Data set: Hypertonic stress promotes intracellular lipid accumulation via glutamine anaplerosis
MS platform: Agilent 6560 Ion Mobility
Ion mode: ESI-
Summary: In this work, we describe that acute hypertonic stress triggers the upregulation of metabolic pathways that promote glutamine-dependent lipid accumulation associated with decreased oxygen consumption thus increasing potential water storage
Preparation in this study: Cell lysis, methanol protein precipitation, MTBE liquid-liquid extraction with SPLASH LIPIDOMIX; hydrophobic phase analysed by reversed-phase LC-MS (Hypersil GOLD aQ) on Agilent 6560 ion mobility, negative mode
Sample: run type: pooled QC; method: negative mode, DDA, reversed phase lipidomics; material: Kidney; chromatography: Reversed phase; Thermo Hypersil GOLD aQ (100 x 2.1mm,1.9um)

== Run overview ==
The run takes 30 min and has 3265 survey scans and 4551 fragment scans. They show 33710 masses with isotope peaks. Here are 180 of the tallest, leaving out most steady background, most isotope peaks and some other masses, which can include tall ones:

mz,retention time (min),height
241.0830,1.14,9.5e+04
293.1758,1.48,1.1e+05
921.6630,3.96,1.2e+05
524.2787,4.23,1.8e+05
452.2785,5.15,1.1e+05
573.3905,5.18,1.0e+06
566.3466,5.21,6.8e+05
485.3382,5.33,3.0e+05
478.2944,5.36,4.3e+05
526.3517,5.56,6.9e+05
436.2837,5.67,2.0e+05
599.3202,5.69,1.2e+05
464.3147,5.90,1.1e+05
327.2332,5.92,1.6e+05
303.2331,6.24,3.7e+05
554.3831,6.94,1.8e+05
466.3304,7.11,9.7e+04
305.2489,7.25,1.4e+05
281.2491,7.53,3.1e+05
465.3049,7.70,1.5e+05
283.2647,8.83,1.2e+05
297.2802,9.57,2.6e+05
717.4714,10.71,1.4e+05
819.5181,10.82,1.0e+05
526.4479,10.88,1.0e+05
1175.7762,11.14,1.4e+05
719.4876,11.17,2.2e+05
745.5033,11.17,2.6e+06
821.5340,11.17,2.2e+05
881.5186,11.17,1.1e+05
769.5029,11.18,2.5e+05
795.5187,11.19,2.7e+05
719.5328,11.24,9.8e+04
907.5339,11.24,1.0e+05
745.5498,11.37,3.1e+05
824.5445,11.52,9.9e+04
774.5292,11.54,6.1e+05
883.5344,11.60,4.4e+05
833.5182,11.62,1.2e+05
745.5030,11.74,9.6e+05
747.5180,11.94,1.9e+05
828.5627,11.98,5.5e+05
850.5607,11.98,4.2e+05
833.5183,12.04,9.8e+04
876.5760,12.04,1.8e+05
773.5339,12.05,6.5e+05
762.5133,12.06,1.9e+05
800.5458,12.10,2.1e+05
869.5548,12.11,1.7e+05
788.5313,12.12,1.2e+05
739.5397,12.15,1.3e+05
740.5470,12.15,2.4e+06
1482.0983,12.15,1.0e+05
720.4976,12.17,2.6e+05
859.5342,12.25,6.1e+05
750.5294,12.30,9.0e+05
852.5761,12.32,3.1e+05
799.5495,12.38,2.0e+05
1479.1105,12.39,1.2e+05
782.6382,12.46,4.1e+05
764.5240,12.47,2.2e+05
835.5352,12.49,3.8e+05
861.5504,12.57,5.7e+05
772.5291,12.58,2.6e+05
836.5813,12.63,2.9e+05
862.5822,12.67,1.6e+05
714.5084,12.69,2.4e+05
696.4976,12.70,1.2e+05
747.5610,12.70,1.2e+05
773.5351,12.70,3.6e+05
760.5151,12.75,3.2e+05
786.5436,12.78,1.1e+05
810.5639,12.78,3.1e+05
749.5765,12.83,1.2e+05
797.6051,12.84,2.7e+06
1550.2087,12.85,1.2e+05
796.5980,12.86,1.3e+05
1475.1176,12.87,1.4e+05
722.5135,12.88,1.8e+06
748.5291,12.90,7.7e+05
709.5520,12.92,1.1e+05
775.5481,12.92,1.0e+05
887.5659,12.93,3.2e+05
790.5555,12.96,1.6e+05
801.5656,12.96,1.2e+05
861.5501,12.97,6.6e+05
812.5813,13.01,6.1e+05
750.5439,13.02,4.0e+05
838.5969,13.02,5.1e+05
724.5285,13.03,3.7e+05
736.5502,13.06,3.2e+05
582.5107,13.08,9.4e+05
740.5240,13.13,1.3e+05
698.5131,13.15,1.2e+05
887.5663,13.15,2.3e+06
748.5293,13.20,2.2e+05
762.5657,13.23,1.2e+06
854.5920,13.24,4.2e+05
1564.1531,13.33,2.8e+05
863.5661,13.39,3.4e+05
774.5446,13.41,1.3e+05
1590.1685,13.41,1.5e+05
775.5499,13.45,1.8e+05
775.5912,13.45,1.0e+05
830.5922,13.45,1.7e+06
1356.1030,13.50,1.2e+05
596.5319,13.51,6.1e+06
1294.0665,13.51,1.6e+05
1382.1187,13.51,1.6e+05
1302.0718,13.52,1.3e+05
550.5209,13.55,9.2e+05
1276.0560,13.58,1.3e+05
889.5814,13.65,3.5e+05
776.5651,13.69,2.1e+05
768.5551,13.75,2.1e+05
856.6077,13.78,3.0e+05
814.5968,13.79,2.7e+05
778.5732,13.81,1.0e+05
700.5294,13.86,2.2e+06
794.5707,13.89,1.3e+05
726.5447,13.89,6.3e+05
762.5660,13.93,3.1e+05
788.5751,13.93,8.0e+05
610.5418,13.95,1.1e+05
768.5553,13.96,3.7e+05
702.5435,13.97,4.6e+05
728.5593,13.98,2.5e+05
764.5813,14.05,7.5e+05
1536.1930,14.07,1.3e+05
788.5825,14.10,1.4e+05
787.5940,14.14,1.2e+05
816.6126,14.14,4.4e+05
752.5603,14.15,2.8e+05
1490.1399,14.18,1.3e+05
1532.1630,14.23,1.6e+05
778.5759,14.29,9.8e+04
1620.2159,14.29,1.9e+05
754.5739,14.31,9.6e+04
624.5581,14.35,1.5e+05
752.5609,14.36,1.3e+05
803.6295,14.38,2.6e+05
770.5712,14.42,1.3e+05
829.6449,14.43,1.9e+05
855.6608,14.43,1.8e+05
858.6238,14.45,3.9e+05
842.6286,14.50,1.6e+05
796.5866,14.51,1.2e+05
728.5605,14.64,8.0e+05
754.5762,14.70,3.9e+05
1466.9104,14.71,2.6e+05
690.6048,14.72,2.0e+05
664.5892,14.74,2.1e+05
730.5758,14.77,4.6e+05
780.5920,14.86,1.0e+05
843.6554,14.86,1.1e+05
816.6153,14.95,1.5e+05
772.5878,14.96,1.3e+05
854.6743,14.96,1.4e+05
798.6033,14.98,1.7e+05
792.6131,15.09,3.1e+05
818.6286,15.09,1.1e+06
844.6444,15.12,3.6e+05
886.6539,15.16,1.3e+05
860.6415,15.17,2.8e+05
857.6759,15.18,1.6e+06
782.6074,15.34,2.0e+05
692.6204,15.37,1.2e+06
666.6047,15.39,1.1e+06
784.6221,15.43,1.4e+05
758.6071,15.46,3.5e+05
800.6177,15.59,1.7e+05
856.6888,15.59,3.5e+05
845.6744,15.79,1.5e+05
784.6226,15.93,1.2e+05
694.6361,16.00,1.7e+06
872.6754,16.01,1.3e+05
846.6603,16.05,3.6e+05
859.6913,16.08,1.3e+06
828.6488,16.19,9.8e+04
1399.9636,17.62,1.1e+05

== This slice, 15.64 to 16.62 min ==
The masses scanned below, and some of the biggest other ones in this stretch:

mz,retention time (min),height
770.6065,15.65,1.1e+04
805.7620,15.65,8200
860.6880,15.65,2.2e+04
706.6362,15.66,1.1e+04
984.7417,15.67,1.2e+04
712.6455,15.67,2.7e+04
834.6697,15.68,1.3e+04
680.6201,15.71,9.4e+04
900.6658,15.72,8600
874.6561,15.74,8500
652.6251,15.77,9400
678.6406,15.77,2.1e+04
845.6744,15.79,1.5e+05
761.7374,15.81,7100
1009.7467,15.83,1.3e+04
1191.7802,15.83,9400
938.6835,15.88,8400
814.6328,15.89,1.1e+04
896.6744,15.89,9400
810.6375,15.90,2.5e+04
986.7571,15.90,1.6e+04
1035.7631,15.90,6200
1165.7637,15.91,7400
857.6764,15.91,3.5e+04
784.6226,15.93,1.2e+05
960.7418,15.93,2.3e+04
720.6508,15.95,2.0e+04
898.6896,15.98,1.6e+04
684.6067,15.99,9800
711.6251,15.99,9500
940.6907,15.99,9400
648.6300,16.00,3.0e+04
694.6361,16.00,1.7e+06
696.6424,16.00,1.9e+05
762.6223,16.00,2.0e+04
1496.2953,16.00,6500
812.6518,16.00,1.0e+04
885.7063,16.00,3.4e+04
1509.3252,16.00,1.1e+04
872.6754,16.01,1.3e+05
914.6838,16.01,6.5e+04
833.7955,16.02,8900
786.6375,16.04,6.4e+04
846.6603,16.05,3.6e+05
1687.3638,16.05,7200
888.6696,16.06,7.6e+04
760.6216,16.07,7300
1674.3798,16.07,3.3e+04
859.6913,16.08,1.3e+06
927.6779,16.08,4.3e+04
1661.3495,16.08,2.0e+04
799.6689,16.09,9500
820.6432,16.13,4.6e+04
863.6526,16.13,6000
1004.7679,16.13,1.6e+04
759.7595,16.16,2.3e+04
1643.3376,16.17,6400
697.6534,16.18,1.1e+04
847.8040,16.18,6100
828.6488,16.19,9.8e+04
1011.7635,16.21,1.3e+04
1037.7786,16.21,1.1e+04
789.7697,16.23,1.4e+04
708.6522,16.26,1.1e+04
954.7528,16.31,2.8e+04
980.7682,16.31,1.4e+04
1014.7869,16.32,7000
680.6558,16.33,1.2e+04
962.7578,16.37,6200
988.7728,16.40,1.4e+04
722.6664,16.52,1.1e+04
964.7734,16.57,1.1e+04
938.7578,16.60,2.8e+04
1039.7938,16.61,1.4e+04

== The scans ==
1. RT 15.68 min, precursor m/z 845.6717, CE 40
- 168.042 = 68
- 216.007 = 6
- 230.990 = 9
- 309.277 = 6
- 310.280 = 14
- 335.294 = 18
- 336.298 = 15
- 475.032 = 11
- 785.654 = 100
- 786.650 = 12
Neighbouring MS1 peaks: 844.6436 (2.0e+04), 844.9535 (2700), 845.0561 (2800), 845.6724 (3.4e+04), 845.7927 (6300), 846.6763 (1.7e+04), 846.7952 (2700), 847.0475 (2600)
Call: sphingomyelin; SM 41:1;O2; C46H93N2O6P; [M+HCOO]-.
Peaks:
  785.654 C45H90N2O6P- (loss of C2H4O2)
  335.294 C22H39O2-
  216.007 C7H7NO5P-
  168.042 C4H11NO4P-

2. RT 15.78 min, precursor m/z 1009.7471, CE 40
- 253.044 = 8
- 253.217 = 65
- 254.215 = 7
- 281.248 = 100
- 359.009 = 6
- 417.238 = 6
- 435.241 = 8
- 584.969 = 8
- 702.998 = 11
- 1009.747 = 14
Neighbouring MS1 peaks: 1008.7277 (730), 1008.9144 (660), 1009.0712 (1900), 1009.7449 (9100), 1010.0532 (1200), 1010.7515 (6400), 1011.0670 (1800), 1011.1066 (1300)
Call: Tentative composition C58H106O11P-. Class: Glycerophospholipids.
Peaks:
  1009.747 precursor
  281.248 C18H33O2-
  253.217 C16H29O2-
Structure candidates for C58H107O11P [M-H]-, most likely first:
  10% CCCCCCC=CCCCCCCCC(=O)OC(CO)COP(=O)(O)OCC(COC(=O)CCCCCCCC=CCCCCCCCC)OC(=O)CCCCCCCC=CCCCCCCCC
  9% CCCCCCC=CCCCCCCCC(=O)OCC(COP(=O)(O)OCC(CO)OC(=O)CCCCCCCC=CCCCCCCCC)OC(=O)CCCCCCCC=CCCCCCCCC
  4% CCCC=CCC=CCCCCCCCC(=O)OC(CO)COP(=O)(O)OCC(COC(=O)CCCCCCCC=CCCCCCC)OC(=O)CCCCCCCCCCCCCCCCCCC
  3% CCCCCC=CCC=CCCCCCCCCCCCC(=O)OC(COC(=O)CCCCCCCC=CCCCCCC)COP(=O)(O)OCC(CO)OC(=O)CCCCCCCCCCCCC
  74% none of these

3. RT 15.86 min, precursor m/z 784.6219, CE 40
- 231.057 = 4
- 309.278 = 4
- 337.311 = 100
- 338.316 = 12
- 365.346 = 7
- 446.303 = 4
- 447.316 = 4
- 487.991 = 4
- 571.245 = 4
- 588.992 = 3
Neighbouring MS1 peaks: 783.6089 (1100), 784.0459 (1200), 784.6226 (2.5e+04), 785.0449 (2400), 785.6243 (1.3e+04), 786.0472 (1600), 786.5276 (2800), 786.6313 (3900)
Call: Ion C45H87NO7P-, likely [M-H]- of C45H88NO7P; structure open. Class: Glycerophospholipids.
Peaks:
  337.311 C22H41O2-

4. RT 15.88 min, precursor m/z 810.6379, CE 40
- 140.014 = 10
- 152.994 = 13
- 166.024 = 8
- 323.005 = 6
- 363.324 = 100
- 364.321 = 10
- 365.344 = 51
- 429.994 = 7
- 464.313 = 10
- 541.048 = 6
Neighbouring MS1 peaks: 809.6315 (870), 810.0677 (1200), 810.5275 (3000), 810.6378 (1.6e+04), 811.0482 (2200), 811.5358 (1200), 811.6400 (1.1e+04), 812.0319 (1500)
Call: Tentative composition C47H89NO7P-. This scan alone may not settle the call.

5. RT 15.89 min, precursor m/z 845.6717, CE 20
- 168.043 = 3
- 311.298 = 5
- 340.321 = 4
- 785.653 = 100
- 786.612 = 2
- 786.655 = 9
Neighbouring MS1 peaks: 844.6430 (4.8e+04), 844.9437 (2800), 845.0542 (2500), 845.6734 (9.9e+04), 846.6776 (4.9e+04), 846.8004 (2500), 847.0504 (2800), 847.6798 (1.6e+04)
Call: [M+HCOO]- of SM 41:1;O2, C46H93N2O6P (rule-based lipid annotation).
Peaks:
  785.653 C45H90N2O6P- (loss of C2H4O2)
  340.321 C21H42NO2-

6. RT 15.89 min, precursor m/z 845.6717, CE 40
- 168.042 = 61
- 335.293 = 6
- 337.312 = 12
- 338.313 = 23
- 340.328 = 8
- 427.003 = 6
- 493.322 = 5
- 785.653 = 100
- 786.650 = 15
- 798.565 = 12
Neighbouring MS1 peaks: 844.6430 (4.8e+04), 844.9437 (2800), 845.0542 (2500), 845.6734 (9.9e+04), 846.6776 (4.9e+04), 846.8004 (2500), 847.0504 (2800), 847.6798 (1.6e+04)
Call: sphingomyelin; SM 41:1;O2; C46H93N2O6P; [M+HCOO]-. Sum composition; the individual chains are not resolved.
Peaks:
  785.653 C45H90N2O6P- (loss of C2H4O2)
  168.042 C4H11NO4P-

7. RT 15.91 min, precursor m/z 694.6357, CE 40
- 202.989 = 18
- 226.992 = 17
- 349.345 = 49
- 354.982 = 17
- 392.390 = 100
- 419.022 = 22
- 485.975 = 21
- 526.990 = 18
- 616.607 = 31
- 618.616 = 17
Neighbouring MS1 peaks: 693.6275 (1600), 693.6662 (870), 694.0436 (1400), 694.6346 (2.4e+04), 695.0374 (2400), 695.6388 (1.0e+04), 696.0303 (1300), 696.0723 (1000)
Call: The ion is C43H84NO5-.

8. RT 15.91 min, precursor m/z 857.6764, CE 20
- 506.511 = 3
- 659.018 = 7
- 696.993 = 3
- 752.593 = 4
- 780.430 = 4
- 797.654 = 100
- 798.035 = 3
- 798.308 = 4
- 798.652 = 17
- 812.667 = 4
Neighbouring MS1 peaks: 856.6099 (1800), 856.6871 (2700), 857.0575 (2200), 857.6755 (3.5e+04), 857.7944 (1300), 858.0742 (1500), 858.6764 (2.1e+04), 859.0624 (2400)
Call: Tentative composition C48H94N2O8P-.
Peaks:
  797.654 C46H90N2O6P- (loss of C2H4O2)

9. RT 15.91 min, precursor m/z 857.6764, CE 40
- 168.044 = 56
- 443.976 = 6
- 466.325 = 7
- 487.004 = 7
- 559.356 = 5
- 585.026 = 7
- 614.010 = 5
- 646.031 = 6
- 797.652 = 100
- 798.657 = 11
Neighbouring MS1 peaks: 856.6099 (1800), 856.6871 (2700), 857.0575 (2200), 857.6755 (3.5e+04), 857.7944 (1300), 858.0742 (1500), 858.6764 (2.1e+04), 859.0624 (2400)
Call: SM 42:2;O2, C47H93N2O6P, [M+HCOO]-; sphingomyelin by its class-specific fragments. Sum composition; the individual chains are not resolved.
Peaks:
  797.652 C46H90N2O6P- (loss of C2H4O2)

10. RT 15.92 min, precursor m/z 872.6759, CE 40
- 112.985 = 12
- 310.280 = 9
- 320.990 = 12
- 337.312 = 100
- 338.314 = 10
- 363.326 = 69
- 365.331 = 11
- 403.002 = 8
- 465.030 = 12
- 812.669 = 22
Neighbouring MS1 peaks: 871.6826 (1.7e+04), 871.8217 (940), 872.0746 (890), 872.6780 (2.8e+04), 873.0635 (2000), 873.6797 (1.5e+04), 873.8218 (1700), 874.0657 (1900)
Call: Tentative composition C49H95NO9P-.

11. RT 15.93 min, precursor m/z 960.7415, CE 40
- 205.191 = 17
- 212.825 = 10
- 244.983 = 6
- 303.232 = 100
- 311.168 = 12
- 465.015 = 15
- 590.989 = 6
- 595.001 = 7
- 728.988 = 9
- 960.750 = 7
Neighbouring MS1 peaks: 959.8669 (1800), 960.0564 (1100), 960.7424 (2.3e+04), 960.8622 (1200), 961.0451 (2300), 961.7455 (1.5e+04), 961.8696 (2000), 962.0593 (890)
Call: A weak lead: PE 52:5, C57H104NO8P, [M-H]-.
Peaks:
  960.750 precursor
  311.168 C23H21N-•
  303.232 C20H31O2-

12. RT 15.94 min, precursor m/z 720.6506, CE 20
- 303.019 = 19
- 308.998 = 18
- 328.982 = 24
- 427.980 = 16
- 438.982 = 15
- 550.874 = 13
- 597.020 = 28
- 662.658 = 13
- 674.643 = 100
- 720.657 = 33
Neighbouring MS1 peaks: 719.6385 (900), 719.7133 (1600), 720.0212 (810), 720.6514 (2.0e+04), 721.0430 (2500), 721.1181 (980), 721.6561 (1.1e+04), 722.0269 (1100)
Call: Tentative composition C45H86NO5-.

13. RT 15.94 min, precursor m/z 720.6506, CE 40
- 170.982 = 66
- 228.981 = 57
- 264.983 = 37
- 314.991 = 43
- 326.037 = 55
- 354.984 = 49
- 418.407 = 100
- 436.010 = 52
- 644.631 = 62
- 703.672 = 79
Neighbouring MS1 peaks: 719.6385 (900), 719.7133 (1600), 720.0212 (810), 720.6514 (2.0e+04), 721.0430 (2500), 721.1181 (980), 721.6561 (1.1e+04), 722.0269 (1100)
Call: Tentative composition C45H86NO5-. Much of the strong signal is not assigned to this ion.

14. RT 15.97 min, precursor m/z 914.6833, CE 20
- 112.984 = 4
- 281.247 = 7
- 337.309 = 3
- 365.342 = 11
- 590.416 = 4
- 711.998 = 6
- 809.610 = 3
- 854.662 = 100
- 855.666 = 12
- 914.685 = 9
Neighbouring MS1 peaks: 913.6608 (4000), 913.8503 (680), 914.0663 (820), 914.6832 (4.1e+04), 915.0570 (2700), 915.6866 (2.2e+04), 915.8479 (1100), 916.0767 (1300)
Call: A weak lead: PE 44:2, C49H94NO8P, [M+CH3COO]-.
Peaks:
  914.685 precursor
  854.662 C49H93NO8P- (loss of C2H4O2)
  590.416 C31H61NO7P-
  365.342 C24H45O2-
  281.247 C18H33O2-

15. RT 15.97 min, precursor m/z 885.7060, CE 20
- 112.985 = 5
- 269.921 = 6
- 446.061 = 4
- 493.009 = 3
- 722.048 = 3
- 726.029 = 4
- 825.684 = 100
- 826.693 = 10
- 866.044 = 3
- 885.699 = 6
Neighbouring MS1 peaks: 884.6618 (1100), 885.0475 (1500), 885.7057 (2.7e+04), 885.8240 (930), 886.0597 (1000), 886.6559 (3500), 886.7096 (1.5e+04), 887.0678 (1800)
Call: Probably SM 43:2;O2, C48H95N2O6P, as [M+CH3COO]-.
Peaks:
  885.699 precursor
  825.684 C48H94N2O6P- (loss of C2H4O2)

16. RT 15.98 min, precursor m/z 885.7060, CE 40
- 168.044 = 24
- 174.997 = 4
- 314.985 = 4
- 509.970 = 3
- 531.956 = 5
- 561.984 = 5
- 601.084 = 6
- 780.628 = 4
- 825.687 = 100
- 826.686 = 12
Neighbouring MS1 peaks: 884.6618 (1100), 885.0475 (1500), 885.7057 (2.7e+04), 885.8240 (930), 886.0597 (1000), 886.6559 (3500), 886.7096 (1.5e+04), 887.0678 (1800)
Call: Tentative composition C50H98N2O8P-.

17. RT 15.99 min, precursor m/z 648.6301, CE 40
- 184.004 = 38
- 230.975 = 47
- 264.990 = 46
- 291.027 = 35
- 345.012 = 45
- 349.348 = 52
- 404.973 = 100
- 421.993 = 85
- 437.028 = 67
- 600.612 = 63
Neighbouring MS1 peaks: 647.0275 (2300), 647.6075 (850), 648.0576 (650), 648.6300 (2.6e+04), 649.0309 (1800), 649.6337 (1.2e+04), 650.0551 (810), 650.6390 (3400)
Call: Elutes with scan 7, and the two masses fit one molecule, C42H83NO3, as [M+HCOO]- there and [M-H]- here. That would make the ion C42H82NO3-.

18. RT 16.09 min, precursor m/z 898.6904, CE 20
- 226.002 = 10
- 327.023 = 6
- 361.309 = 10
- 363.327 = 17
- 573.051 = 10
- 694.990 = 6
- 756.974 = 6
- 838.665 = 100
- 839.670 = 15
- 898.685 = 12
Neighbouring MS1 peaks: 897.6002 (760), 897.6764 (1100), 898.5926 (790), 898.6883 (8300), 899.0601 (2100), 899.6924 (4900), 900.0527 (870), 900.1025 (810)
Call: Tentative composition C51H97NO9P-. Class: Glycerophospholipids.
Peaks:
  898.685 precursor
  838.665 C49H93NO7P- (loss of C2H4O2)
  363.327 C24H43O2-
  361.309 C24H41O2-

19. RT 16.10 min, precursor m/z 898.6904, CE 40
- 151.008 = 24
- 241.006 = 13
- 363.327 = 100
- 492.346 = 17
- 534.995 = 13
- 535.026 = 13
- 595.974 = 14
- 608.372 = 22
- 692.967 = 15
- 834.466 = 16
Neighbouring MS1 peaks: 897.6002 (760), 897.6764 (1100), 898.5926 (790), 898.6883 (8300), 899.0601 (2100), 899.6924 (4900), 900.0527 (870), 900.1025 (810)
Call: Tentative composition C51H97NO9P-.

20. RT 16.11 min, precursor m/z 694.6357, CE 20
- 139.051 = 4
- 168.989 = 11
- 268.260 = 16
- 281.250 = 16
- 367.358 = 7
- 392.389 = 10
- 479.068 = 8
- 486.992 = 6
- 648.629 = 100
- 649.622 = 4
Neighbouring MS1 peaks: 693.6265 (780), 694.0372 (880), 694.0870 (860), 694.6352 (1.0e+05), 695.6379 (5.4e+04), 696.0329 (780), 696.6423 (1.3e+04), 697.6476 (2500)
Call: The ion is C43H84NO5-. Class: Sphingolipids.
Peaks:
  648.629 C42H82NO3- (loss of CH2O2)
  392.389 C26H50NO-
  367.358 C24H47O2-

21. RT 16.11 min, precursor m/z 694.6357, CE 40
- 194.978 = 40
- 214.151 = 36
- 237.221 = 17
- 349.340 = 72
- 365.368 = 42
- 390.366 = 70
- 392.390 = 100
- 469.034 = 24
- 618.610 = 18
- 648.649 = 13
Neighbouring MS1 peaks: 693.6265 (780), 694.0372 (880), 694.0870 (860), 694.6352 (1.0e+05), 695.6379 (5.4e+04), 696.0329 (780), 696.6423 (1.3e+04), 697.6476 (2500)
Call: Tentative composition C43H84NO5-. Much of the strong signal is not assigned to this ion.

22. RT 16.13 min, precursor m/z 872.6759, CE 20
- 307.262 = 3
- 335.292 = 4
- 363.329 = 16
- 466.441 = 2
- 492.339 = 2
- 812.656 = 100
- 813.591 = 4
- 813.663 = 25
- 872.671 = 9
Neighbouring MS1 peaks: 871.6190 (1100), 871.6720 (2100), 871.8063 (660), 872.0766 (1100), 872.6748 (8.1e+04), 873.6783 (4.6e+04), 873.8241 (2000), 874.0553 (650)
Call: The ion is C49H95NO9P-.

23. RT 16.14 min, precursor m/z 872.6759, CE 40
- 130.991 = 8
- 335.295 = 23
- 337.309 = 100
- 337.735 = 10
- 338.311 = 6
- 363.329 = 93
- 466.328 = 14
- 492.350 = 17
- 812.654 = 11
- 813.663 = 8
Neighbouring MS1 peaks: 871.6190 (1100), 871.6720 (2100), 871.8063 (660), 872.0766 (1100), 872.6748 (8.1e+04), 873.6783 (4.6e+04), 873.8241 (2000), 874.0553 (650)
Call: Tentative composition C49H95NO9P-.

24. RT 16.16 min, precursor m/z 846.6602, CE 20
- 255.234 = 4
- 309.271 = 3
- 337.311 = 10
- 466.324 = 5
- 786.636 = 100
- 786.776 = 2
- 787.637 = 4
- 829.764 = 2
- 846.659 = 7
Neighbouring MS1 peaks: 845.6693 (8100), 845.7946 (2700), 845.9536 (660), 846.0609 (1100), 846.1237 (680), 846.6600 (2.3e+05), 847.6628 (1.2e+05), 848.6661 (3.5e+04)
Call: A weak lead: PC O-38:1, C46H92NO7P, [M+HCOO]-. This scan alone may not settle the call.
Peaks:
  846.659 precursor
  786.636 C45H89NO7P- (loss of C2H4O2)
  337.311 C22H41O2-

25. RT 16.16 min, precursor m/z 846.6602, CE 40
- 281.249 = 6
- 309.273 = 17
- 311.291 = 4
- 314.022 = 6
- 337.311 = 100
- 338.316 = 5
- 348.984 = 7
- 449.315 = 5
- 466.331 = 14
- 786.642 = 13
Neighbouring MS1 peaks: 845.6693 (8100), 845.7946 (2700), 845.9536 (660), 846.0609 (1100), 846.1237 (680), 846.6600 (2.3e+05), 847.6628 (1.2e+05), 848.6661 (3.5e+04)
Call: A weak lead: PC O-38:1, C46H92NO7P, [M+HCOO]-.
Peaks:
  337.311 C22H41O2-

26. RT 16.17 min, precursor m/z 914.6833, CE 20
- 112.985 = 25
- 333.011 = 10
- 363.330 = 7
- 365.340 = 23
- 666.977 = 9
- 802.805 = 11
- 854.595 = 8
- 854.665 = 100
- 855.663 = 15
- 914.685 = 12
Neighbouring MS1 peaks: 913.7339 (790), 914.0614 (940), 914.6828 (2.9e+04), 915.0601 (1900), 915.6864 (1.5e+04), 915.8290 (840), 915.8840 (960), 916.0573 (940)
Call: [M+HCOO]- of PC 42:2, C50H96NO8P (rule-based lipid annotation).
Peaks:
  914.685 precursor
  854.665 C49H93NO8P- (loss of C2H4O2)
  365.340 C24H45O2-

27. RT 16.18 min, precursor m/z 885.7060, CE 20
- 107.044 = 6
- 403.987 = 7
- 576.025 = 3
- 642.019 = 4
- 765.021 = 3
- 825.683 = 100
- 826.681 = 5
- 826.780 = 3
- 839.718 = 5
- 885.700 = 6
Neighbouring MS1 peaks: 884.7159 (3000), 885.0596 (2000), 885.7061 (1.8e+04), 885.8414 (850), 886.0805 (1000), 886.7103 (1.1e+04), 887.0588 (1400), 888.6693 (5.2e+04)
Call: Probably SM 43:2;O2, C48H95N2O6P, as [M+CH3COO]-.
Peaks:
  885.700 precursor
  825.683 C48H94N2O6P- (loss of C2H4O2)

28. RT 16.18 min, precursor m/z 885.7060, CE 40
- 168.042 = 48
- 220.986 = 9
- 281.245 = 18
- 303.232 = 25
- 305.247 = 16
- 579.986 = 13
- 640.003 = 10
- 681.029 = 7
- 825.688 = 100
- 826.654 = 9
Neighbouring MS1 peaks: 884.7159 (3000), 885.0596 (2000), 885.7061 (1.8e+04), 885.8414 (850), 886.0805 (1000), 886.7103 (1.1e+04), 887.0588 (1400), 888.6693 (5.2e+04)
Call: sphingomyelin; SM 44:2;O2; C49H97N2O6P; [M+HCOO]-. Sum composition; the individual chains are not resolved.
Peaks:
  305.247 C20H33O2-
  303.232 C20H31O2-
  220.986 C6H6O7P-
  168.042 C4H11NO4P-

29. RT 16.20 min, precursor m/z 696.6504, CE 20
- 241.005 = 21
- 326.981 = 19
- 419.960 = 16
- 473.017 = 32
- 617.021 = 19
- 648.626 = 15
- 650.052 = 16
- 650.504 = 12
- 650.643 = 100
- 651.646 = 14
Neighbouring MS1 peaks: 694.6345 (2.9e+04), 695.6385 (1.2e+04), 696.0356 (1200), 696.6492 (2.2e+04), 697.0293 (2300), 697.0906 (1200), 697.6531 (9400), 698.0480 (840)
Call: The ion is C43H86NO5-. Much of the strong signal is not assigned to this ion.

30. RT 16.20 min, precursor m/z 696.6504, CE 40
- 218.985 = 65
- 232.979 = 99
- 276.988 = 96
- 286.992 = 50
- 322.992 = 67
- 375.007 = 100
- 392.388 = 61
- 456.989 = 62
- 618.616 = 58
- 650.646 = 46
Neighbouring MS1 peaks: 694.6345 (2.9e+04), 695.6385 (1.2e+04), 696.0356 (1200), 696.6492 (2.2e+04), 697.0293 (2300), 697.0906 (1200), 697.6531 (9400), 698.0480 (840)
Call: Tentative composition C43H86NO5-. Much of the strong signal is not assigned to this ion.

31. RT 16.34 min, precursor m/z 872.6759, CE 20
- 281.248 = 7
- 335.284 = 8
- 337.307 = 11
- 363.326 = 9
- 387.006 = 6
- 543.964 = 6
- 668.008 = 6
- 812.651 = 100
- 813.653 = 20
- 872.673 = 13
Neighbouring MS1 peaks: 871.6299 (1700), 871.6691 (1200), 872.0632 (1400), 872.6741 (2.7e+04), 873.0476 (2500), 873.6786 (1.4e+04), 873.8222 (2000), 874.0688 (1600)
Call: Tentative composition C49H95NO9P-. Class: Glycerophospholipids.
Peaks:
  872.673 precursor
  812.651 C47H91NO7P- (loss of C2H4O2)
  363.326 C24H43O2-
  281.248 C18H33O2-

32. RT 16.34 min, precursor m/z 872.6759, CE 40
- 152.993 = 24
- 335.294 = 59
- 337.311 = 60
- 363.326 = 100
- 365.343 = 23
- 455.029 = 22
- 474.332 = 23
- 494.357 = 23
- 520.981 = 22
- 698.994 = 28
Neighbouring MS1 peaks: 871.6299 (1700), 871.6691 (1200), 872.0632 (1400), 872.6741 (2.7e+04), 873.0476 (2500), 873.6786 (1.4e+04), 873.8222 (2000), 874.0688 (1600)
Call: A weak lead: PC O-40:2, C48H94NO7P, [M+HCOO]-.
Peaks:
  474.332 C25H49NO5P-
  363.326 C24H43O2-
  337.311 C22H41O2-
  335.294 C22H39O2-

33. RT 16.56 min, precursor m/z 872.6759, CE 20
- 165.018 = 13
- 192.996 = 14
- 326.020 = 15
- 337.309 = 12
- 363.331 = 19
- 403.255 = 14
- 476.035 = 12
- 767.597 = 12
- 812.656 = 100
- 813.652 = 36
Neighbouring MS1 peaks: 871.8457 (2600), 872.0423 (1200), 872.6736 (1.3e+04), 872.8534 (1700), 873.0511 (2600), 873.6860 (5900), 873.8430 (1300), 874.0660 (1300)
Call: Tentative composition C49H95NO9P-.

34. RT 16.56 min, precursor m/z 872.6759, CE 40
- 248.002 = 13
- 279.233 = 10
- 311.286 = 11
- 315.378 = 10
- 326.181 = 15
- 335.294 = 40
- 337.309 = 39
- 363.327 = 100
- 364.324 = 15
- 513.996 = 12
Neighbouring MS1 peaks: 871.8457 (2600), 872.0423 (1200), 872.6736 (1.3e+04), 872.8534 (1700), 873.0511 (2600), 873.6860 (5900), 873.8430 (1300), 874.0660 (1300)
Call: A weak lead: PC O-40:2, C48H94NO7P, [M+HCOO]-.
Peaks:
  363.327 C24H43O2-
  337.309 C22H41O2-
  335.294 C22H39O2-

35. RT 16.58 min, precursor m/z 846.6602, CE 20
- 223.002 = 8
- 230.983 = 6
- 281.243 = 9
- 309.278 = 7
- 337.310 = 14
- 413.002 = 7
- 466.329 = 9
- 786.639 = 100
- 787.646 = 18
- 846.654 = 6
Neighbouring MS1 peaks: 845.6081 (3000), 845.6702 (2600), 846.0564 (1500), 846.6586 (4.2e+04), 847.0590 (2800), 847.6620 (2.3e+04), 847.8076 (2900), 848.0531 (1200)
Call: Tentative composition C47H93NO9P-.

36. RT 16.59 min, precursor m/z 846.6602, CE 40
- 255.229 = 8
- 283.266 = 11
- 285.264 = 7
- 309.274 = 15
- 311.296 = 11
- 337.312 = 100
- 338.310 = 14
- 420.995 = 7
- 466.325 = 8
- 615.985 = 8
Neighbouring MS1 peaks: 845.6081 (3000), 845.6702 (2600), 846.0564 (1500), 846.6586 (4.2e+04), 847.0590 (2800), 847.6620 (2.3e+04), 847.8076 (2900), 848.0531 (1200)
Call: Tentative composition C47H93NO9P-. This scan alone may not settle the call.

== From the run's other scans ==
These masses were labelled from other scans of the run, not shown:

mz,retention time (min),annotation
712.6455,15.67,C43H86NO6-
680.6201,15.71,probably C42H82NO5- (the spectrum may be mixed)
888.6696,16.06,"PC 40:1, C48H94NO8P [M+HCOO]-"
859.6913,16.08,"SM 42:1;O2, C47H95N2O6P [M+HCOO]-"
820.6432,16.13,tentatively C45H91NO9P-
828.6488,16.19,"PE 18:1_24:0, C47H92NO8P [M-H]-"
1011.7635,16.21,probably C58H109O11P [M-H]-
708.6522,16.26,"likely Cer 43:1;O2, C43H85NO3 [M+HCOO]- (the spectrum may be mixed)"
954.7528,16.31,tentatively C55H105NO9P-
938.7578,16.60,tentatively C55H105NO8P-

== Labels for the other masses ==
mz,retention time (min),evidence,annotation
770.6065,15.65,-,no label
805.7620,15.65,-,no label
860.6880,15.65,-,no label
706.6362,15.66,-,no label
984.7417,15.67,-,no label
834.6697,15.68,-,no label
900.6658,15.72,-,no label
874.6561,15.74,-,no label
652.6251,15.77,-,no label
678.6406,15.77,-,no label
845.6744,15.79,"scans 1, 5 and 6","SM 41:1;O2, C46H93N2O6P [M+HCOO]-"
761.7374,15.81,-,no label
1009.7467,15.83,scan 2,tentatively C58H106O11P-
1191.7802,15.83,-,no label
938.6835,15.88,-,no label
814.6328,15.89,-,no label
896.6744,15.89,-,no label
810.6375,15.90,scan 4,tentatively C47H89NO7P-
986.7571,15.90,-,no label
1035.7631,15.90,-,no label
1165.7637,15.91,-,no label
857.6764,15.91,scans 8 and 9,"SM 42:2;O2, C47H93N2O6P [M+HCOO]-"
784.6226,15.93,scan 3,probably C45H88NO7P [M-H]-
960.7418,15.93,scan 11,"tentatively PE 52:5, C57H104NO8P [M-H]-"
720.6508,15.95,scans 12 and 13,tentatively C45H86NO5-
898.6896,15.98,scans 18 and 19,tentatively C51H97NO9P-
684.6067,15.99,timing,probably [M+Cl]- of the molecule that gives 694.6361 (C42H83NO3)
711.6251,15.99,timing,probably [M+NO3]- of the molecule that gives 694.6361 (C42H83NO3)
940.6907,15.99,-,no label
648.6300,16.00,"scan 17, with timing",probably [M-H]- of the molecule that gives 694.6361 (C42H83NO3)
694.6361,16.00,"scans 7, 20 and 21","probably C43H84NO5-, which with 648.6300, 684.6067, 711.6251 and 762.6223 fits [M+HCOO]- of C42H83NO3"
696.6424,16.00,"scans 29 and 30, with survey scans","probably an isotope peak of 694.6361, and not the ion that its scan alone suggests"
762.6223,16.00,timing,probably [M+HCOO+HCOONa]- of the molecule that gives 694.6361 (C42H83NO3)
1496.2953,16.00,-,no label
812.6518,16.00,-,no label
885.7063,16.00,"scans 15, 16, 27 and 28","likely SM 43:2;O2, C48H95N2O6P [M+CH3COO]-"
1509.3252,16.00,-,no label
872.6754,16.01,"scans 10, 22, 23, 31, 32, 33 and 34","tentatively PC O-40:2, C48H94NO7P [M+HCOO]-"
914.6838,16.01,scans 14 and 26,"PC 42:2, C50H96NO8P [M+HCOO]-"
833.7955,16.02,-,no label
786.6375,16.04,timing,probably an in-source fragment of the molecule that gives 846.6603 (tentatively PC O-38:1)
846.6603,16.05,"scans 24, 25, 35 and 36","tentatively PC O-38:1, C46H92NO7P [M+HCOO]-"
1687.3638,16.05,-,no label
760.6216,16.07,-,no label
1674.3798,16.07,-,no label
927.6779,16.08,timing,probably [M+HCOO+HCOONa]- of the molecule that gives 859.6913 (SM 42:1;O2)
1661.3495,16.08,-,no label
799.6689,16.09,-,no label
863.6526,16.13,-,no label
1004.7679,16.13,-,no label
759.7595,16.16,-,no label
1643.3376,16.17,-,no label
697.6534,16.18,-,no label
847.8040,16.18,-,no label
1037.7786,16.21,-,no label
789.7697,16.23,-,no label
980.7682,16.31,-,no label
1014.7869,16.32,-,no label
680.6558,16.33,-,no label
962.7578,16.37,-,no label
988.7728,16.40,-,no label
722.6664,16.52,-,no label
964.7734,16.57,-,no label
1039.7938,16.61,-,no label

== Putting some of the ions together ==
- At 16.00 min, 5 masses probably come from one molecule, C42H83NO3: 694.6361 [M+HCOO]-, 648.6300 [M-H]-, 684.6067 [M+Cl]-, 711.6251 [M+NO3]- and 762.6223 [M+HCOO+HCOONa]-.
- At 16.05 min, 2 masses probably come from one molecule, tentatively PC O-38:1 (C46H92NO7P): 846.6603 [M+HCOO]- and 786.6375 fragment.
- At 16.08 min, 2 masses probably come from one molecule, SM 42:1;O2 (C47H95N2O6P): 859.6913 [M+HCOO]- and 927.6779 [M+HCOO+HCOONa]-.